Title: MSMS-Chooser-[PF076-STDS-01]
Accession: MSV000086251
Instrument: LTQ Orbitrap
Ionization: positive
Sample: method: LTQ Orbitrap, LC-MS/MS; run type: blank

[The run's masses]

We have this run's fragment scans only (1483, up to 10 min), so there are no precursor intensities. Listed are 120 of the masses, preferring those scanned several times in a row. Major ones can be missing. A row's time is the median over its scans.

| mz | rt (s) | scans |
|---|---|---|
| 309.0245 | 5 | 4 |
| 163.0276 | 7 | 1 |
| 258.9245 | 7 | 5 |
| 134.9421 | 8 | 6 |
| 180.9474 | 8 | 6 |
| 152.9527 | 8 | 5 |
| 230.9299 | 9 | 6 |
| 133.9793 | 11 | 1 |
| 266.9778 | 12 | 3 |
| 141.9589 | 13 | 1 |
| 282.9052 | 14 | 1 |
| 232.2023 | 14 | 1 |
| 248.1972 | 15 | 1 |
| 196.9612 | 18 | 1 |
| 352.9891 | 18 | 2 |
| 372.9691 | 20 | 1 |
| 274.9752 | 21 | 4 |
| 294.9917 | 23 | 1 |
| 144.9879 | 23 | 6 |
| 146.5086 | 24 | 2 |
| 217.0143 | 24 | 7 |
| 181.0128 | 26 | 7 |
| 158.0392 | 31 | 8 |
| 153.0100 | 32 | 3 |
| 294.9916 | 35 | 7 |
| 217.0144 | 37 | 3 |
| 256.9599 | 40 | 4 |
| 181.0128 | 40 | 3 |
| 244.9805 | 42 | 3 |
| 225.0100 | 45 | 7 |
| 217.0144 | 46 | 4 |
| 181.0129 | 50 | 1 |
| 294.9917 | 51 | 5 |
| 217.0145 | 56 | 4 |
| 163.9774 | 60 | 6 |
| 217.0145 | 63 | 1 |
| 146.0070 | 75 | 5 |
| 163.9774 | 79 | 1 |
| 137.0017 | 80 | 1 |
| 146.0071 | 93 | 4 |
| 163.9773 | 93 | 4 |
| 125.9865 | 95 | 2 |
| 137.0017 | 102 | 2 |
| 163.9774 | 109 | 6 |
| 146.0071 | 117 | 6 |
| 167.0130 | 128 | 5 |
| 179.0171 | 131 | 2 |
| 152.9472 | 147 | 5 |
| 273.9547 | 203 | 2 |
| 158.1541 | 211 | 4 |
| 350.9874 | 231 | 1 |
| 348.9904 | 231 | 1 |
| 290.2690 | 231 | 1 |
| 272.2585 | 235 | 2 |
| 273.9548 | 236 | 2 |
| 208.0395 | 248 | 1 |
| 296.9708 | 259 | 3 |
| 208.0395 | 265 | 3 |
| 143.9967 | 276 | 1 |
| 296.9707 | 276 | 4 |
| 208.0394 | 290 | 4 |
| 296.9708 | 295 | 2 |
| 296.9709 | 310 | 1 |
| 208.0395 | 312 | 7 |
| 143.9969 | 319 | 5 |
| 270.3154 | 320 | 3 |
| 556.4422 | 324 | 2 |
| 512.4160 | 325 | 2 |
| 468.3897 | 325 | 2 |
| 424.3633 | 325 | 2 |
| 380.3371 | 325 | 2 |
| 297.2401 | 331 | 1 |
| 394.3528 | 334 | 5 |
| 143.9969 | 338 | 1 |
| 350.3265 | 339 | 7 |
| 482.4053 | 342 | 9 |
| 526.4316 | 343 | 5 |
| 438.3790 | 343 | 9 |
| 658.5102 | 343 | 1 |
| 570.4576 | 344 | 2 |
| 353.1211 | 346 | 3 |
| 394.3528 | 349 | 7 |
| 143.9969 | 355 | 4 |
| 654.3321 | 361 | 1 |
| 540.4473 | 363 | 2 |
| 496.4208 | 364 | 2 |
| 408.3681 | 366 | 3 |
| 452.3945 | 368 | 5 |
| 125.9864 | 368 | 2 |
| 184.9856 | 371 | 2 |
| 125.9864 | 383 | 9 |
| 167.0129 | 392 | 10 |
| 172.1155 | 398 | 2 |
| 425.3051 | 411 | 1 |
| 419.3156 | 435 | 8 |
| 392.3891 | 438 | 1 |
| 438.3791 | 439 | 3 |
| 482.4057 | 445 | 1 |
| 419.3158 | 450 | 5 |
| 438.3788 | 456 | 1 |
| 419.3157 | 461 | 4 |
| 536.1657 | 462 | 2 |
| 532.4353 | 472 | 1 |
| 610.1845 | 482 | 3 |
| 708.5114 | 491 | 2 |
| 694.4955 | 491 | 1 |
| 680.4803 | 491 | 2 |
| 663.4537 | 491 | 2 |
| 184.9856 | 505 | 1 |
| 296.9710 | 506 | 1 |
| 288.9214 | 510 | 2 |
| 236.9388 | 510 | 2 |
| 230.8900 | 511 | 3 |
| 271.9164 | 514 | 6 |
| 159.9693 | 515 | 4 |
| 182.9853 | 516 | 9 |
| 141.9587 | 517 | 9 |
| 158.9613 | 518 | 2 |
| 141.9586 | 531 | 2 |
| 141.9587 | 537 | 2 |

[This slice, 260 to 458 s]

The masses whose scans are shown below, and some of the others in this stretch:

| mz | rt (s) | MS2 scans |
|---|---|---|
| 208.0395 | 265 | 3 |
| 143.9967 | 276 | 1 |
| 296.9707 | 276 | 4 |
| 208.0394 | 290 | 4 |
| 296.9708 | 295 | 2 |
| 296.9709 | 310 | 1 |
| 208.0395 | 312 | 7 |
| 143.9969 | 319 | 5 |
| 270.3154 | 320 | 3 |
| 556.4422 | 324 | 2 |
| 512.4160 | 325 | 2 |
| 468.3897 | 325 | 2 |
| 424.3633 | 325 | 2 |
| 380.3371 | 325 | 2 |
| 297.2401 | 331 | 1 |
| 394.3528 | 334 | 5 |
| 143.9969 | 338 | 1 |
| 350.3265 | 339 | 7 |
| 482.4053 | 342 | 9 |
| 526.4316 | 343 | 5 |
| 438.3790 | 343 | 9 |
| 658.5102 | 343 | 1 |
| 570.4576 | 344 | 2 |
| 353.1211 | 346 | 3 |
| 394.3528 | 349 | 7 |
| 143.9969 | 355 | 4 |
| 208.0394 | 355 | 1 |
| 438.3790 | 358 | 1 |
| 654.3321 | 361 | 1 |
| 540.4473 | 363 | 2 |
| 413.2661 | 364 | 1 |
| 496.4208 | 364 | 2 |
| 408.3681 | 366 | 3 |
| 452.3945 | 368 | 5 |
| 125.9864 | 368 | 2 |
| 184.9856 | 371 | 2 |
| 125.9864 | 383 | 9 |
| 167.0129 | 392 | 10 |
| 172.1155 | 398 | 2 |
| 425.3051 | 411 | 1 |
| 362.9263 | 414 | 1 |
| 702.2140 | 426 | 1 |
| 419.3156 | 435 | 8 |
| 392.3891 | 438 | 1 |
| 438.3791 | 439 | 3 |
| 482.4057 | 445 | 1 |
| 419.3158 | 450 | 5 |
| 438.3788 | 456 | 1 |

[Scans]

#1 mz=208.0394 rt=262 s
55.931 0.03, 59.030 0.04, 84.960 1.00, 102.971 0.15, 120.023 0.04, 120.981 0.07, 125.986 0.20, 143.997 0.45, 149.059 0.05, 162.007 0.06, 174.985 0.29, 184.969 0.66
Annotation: Probably not a sample metabolite as such: calcium adduct ion, CaC7H10N3O2+.

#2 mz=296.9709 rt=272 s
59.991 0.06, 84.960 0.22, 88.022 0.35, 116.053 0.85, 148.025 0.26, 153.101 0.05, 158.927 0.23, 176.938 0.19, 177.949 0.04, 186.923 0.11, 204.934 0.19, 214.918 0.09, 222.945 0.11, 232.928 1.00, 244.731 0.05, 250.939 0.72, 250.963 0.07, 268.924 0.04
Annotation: Likely inorganic or metal-containing ion. A better scan would help confirm this.

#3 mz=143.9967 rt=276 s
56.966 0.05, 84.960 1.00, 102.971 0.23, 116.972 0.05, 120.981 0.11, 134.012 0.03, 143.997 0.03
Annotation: Probably not a sample metabolite as such: calcium adduct ion, CaC4H5N2Na+.

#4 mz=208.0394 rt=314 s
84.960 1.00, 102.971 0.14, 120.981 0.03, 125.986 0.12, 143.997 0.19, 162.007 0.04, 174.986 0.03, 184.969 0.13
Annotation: Probably not a sample metabolite as such: calcium adduct ion, CaC7H10N3O2+.

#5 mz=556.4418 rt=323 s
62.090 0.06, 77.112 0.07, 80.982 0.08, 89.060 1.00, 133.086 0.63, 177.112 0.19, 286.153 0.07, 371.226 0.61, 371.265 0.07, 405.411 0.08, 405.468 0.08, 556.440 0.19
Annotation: [M+NH4]+ of C28H58O9; probably Octaethylene glycol monododecyl ether, CCCCCCCCCCCCOCCOCCOCCOCCOCCOCCOCCOCCO or a near isomer. Class: Organooxygen compounds.
Peak formulas, by exact mass:
m/z 89.060 C4H9O2+
m/z 133.086 C6H13O3+
m/z 177.112 C8H17O4+
m/z 286.153 C10H24NO8+
m/z 556.440 C28H62NO9+ (precursor)

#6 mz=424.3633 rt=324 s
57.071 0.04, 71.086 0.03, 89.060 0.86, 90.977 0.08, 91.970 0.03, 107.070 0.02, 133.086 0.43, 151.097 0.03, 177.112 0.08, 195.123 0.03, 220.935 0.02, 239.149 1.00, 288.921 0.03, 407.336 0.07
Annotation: [M+NH4]+ of C22H46O6; probably Laureth-5, CCCCCCCCCCCCOCCOCCOCCOCCOCCO or a near isomer.
Ranked candidates for C22H46O6 [M+NH4]+:
Laureth-5, CCCCCCCCCCCCOCCOCCOCCOCCOCCO, p=49%
CCCCCCCCCCC(C)OCCOCCOCCOCCOCCO, p=17%
CCCCCCCCCC(CC)OCCOCCOCCOCCOCCO, p=9%
CCCCCCCC(CCCC)OCCOCCOCCOCCOCCO, p=4%
not listed, p=21%
Peak formulas, by exact mass:
m/z 239.149 C10H23O6+
m/z 407.336 C22H47O6+

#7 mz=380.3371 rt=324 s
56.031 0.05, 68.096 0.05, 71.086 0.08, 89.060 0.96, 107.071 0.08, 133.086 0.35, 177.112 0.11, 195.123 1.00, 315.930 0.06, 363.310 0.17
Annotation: [M+NH4]+ of C20H42O5; a weak lead is 3,6,9,12-Tetraoxatetracosan-1-ol, CCCCCCCCCCCCOCCOCCOCCOCCO or something close to it.
Peak formulas, by exact mass:
m/z 71.086 C5H11+
m/z 107.071 C4H11O3+
m/z 195.123 C8H19O5+
m/z 363.310 C20H43O5+

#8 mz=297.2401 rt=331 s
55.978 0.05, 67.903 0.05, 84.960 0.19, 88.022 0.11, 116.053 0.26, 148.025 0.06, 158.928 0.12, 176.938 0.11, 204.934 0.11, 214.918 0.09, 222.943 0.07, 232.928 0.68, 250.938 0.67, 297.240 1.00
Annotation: Likely inorganic or metal-containing ion.

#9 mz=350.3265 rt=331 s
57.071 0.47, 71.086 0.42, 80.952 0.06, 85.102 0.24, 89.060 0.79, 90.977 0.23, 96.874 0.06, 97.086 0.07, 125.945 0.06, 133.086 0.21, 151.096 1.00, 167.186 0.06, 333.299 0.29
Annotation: [M+NH4]+ of C19H40O4; a weak lead is 2-[2-(2-tridecoxyethoxy)ethoxy]ethanol, CCCCCCCCCCCCCOCCOCCOCCO or something close to it.
Peak formulas, by exact mass:
m/z 57.071 C4H9+
m/z 71.086 C5H11+
m/z 85.102 C6H13+
m/z 151.096 C6H15O4+
m/z 333.299 C19H41O4+

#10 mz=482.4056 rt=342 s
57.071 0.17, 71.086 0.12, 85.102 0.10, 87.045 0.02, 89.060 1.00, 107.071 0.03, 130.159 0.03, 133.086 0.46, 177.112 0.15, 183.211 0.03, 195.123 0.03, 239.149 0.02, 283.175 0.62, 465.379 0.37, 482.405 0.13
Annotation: Likely formula C25H52O7 ([M+NH4]+, ion C25H56NO7+).
Ranked candidates for C25H52O7 [M+NH4]+:
CCCCCCCCCCCCCOCCOCCOCCOCCOCCOCCO, p=28%
CCCCCCCCCCCC(C)OCCOCCOCCOCCOCCOCCO (in silico), p=6%
not listed, p=66%
Peak formulas, by exact mass:
m/z 57.071 C4H9+
m/z 71.086 C5H11+
m/z 85.102 C6H13+
m/z 283.175 C12H27O7+
m/z 465.379 C25H53O7+
m/z 482.405 C25H56NO7+ (precursor)

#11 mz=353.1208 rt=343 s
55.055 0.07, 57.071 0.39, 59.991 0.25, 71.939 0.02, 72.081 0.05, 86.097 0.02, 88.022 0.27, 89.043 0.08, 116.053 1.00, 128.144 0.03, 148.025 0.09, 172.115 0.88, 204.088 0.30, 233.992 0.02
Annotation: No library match. No confident formula.

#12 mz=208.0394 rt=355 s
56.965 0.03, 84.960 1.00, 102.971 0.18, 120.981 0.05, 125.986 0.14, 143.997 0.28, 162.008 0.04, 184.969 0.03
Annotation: Probably not a sample metabolite as such: calcium adduct ion, CaC7H10N3O2+.

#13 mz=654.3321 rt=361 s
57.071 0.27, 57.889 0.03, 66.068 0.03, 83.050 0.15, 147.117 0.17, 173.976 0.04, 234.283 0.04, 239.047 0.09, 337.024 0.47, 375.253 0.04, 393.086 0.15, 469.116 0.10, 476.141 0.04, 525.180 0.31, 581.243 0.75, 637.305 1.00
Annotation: [M+NH4]+ of C33H50O8P2; best candidate, uncertain: CC(C)(C)c1ccc(OP2(=O)OCC3(CO2)COP(=O)(Oc2ccc(C(C)(C)C)cc2C(C)(C)C)OC3)c(C(C)(C)C)c1.
Ranked candidates for C33H50O8P2 [M+NH4]+:
CC(C)(C)c1ccc(OP2(=O)OCC3(CO2)COP(=O)(Oc2ccc(C(C)(C)C)cc2C(C)(C)C)OC3)c(C(C)(C)C)c1, p=65%
not listed, p=35%
Peak formulas, by exact mass:
m/z 57.071 C4H9+
m/z 83.050 C5H7O+
m/z 147.117 C11H15+
m/z 337.024 C11H15O8P2+
m/z 375.253 C23H35O4+
m/z 393.086 C15H23O8P2+
m/z 525.180 C25H35O8P2+
m/z 581.243 C29H43O8P2+
m/z 637.305 C33H51O8P2+

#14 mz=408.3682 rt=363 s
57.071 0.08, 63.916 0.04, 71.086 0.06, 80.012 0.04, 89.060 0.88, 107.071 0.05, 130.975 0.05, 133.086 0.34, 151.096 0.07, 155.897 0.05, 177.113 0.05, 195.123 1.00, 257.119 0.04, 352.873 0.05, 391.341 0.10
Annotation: Likely formula C22H46O5 ([M+NH4]+, ion C22H50NO5+). Class: Organooxygen compounds.
Ranked candidates for C22H46O5 [M+NH4]+:
2-[2-[2-(2-tetradecoxyethoxy)ethoxy]ethoxy]ethanol, CCCCCCCCCCCCCCOCCOCCOCCOCCO, p=30%
CCCCCCCCCCCCC(C)OCCOCCOCCOCCO (in silico), p=3%
not listed, p=67%
Peak formulas, by exact mass:
m/z 57.071 C4H9+
m/z 71.086 C5H11+
m/z 107.071 C4H11O3+
m/z 151.096 C6H15O4+
m/z 195.123 C8H19O5+
m/z 391.341 C22H47O5+

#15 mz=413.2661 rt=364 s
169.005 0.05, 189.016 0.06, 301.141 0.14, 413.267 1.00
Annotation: Likely formula C24H38O4 ([M+Na]+, ion C24H38NaO4+). Class: Benzene and substituted derivatives.
Ranked candidates for C24H38O4 [M+Na]+:
Dioctyl Phthalate, CCCCCCCCOC(=O)c1ccccc1C(=O)OCCCCCCCC, p=26%
Diisooctyl phthalate, CC(C)CCCCCOC(=O)c1ccccc1C(=O)OCCCCCC(C)C, p=21%
CCCCCCC(C)OC(=O)c1ccccc1C(=O)OC(C)CCCCCC, p=6%
not listed, p=47%
Peak formulas, by exact mass:
m/z 189.016 C8H6NaO4+
m/z 301.141 C16H22NaO4+
m/z 413.267 C24H38NaO4+ (precursor)

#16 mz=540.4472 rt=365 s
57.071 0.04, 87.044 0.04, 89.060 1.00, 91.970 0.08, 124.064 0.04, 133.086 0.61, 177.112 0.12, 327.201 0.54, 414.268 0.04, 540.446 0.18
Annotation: [M+NH4]+ of C28H58O8; a weak lead is CCCCCCCCCCCCCCOCCOCCOCCOCCOCCOCCOCCO or something close to it. Class: Organooxygen compounds.
Peak formulas, by exact mass:
m/z 57.071 C4H9+
m/z 327.201 C14H31O8+
m/z 540.446 C28H62NO8+ (precursor)

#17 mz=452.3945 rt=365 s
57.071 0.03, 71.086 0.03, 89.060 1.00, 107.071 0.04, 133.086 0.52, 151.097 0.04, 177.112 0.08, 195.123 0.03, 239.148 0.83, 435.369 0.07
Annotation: [M+NH4]+ of C24H50O6; probably CCCCCCCCCCCCCCOCCOCCOCCOCCOCCO or a near isomer.
Peak formulas, by exact mass:
m/z 239.148 C10H23O6+
m/z 435.369 C24H51O6+

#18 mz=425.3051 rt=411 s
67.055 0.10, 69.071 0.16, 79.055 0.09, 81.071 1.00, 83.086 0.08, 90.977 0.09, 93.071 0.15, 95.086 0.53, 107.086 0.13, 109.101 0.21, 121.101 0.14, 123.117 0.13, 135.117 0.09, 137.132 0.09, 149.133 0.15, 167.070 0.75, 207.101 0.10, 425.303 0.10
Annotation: Likely formula C28H40O3 ([M+H]+, ion C28H41O3+).
Ranked candidates for C28H40O3 [M+H]+:
COC1=CC(=O)C(C)=C(CC=C(C)CCC=C(C)CCC=C(C)CCC=C(C)C)C1=O, p=45%
COC1=CC(=O)C(CC=C(C)CCC=C(C)CCC=C(C)CCC=C(C)C)=C(C)C1=O (in silico), p=3%
not listed, p=52%
Peak formulas, by exact mass:
m/z 67.055 C5H7+
m/z 69.071 C5H9+
m/z 79.055 C6H7+
m/z 81.071 C6H9+
m/z 83.086 C6H11+
m/z 93.071 C7H9+
m/z 95.086 C7H11+
m/z 107.086 C8H11+
m/z 109.101 C8H13+
m/z 121.101 C9H13+
m/z 123.117 C9H15+
m/z 135.117 C10H15+
m/z 137.132 C10H17+
m/z 149.133 C11H17+
m/z 167.070 C9H11O3+
m/z 207.101 C12H15O3+
m/z 425.303 C28H41O3+ (precursor)

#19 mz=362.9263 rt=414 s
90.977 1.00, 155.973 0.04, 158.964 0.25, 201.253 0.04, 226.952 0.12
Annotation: Likely salt cluster ion.

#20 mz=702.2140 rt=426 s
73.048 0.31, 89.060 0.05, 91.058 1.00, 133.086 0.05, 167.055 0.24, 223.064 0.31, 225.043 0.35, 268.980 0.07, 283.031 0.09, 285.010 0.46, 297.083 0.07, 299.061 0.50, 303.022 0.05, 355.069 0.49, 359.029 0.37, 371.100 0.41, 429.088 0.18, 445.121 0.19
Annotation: Likely siloxane background ion.

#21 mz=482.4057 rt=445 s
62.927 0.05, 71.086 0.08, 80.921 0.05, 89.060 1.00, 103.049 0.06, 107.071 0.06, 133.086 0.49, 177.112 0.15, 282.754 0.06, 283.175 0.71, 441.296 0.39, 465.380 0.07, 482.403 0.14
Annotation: Likely formula C25H52O7 ([M+NH4]+, ion C25H56NO7+). Class: Organooxygen compounds.
Ranked candidates for C25H52O7 [M+NH4]+:
CCCCCCCCCCCCCOCCOCCOCCOCCOCCOCCO, p=28%
CCCCCCCCCCCC(C)OCCOCCOCCOCCOCCOCCO (in silico), p=6%
not listed, p=66%
Peak formulas, by exact mass:
m/z 71.086 C5H11+
m/z 107.071 C4H11O3+
m/z 283.175 C12H27O7+
m/z 465.380 C25H53O7+
m/z 482.403 C25H56NO7+ (precursor)

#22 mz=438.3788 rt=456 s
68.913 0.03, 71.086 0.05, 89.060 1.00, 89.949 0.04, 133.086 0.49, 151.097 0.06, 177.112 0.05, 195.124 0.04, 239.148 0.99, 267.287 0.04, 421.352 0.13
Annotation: Likely formula C23H48O6 ([M+NH4]+, ion C23H52NO6+).
Ranked candidates for C23H48O6 [M+NH4]+:
2-[2-[2-[2-(2-tridecoxyethoxy)ethoxy]ethoxy]ethoxy]ethanol, CCCCCCCCCCCCCOCCOCCOCCOCCOCCO, p=13%
CCCCCCCCCCCC(C)OCCOCCOCCOCCOCCO (in silico), p=8%
CCCCCCCC(CCCCC)OCCOCCOCCOCCOCCO, p=3%
not listed, p=76%
Peak formulas, by exact mass:
m/z 71.086 C5H11+
m/z 151.097 C6H15O4+
m/z 195.124 C8H19O5+
m/z 239.148 C10H23O6+
m/z 421.352 C23H49O6+

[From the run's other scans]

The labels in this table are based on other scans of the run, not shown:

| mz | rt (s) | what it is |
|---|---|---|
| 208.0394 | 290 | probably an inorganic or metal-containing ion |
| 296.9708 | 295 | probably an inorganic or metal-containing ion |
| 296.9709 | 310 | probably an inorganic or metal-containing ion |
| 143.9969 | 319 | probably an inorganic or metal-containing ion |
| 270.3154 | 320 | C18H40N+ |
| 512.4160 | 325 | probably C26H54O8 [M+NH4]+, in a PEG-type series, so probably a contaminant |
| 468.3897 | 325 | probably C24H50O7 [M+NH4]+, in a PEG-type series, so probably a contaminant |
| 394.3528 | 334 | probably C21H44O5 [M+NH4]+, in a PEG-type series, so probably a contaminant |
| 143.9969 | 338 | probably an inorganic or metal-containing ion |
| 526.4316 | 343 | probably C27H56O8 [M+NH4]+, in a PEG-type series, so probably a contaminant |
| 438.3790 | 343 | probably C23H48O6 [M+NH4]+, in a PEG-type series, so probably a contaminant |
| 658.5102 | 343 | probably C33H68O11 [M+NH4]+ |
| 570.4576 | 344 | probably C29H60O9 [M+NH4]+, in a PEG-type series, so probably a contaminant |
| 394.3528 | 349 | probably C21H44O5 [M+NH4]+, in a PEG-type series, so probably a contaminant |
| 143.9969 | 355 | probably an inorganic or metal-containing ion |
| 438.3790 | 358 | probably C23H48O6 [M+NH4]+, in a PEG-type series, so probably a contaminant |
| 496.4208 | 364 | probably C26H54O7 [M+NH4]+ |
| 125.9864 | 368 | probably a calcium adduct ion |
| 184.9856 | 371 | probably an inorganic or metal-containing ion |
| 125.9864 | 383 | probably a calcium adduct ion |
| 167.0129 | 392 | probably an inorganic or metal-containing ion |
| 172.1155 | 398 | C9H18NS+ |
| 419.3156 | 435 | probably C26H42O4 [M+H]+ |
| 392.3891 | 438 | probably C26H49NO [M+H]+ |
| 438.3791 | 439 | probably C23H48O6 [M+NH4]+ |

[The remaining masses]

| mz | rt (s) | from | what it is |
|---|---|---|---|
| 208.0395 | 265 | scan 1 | probably a calcium adduct ion |
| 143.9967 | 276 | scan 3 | probably a calcium adduct ion |
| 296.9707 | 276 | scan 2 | probably an inorganic or metal-containing ion |
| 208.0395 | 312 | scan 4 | probably a calcium adduct ion |
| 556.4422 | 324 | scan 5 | likely Octaethylene glycol monododecyl ether or an isomer, C28H58O9 [M+NH4]+, usually a lab contaminant |
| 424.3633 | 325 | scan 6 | likely Laureth-5 or an isomer, C22H46O6 [M+NH4]+, usually a lab contaminant |
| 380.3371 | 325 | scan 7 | tentatively 3,6,9,12-Tetraoxatetracosan-1-ol or an isomer, C20H42O5 [M+NH4]+, usually a lab contaminant |
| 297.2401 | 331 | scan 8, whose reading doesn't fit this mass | not assigned |
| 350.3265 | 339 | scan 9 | tentatively 2-[2-(2-tridecoxyethoxy)ethoxy]ethanol or an isomer, C19H40O4 [M+NH4]+, usually a lab contaminant |
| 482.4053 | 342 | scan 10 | probably C25H52O7 [M+NH4]+, in a PEG-type series, so probably a contaminant |
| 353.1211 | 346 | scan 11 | not assigned |
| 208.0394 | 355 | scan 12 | probably a calcium adduct ion |
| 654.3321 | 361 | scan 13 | tentatively CC(C)(C)c1ccc(OP2(=O)OCC3(CO2)COP(=O)(Oc2ccc(C(C)(C)C)cc2C(C)(C)C)OC3)c(C(C)(C)C)c1, C33H50O8P2 [M+NH4]+, usually a lab contaminant |
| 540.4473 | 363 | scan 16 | tentatively CCCCCCCCCCCCCCOCCOCCOCCOCCOCCOCCOCCO or an isomer, C28H58O8 [M+NH4]+, usually a lab contaminant |
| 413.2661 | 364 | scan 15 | probably C24H38O4 [M+Na]+ |
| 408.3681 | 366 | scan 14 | probably C22H46O5 [M+NH4]+ |
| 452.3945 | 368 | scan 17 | likely CCCCCCCCCCCCCCOCCOCCOCCOCCOCCO or an isomer, C24H50O6 [M+NH4]+, usually a lab contaminant |
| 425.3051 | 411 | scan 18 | probably C28H40O3 [M+H]+ |
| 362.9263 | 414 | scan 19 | probably a salt cluster ion |
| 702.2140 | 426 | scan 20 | probably a siloxane background ion |
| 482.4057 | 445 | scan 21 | probably C25H52O7 [M+NH4]+ |
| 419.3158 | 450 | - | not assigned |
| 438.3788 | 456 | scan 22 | probably C23H48O6 [M+NH4]+ |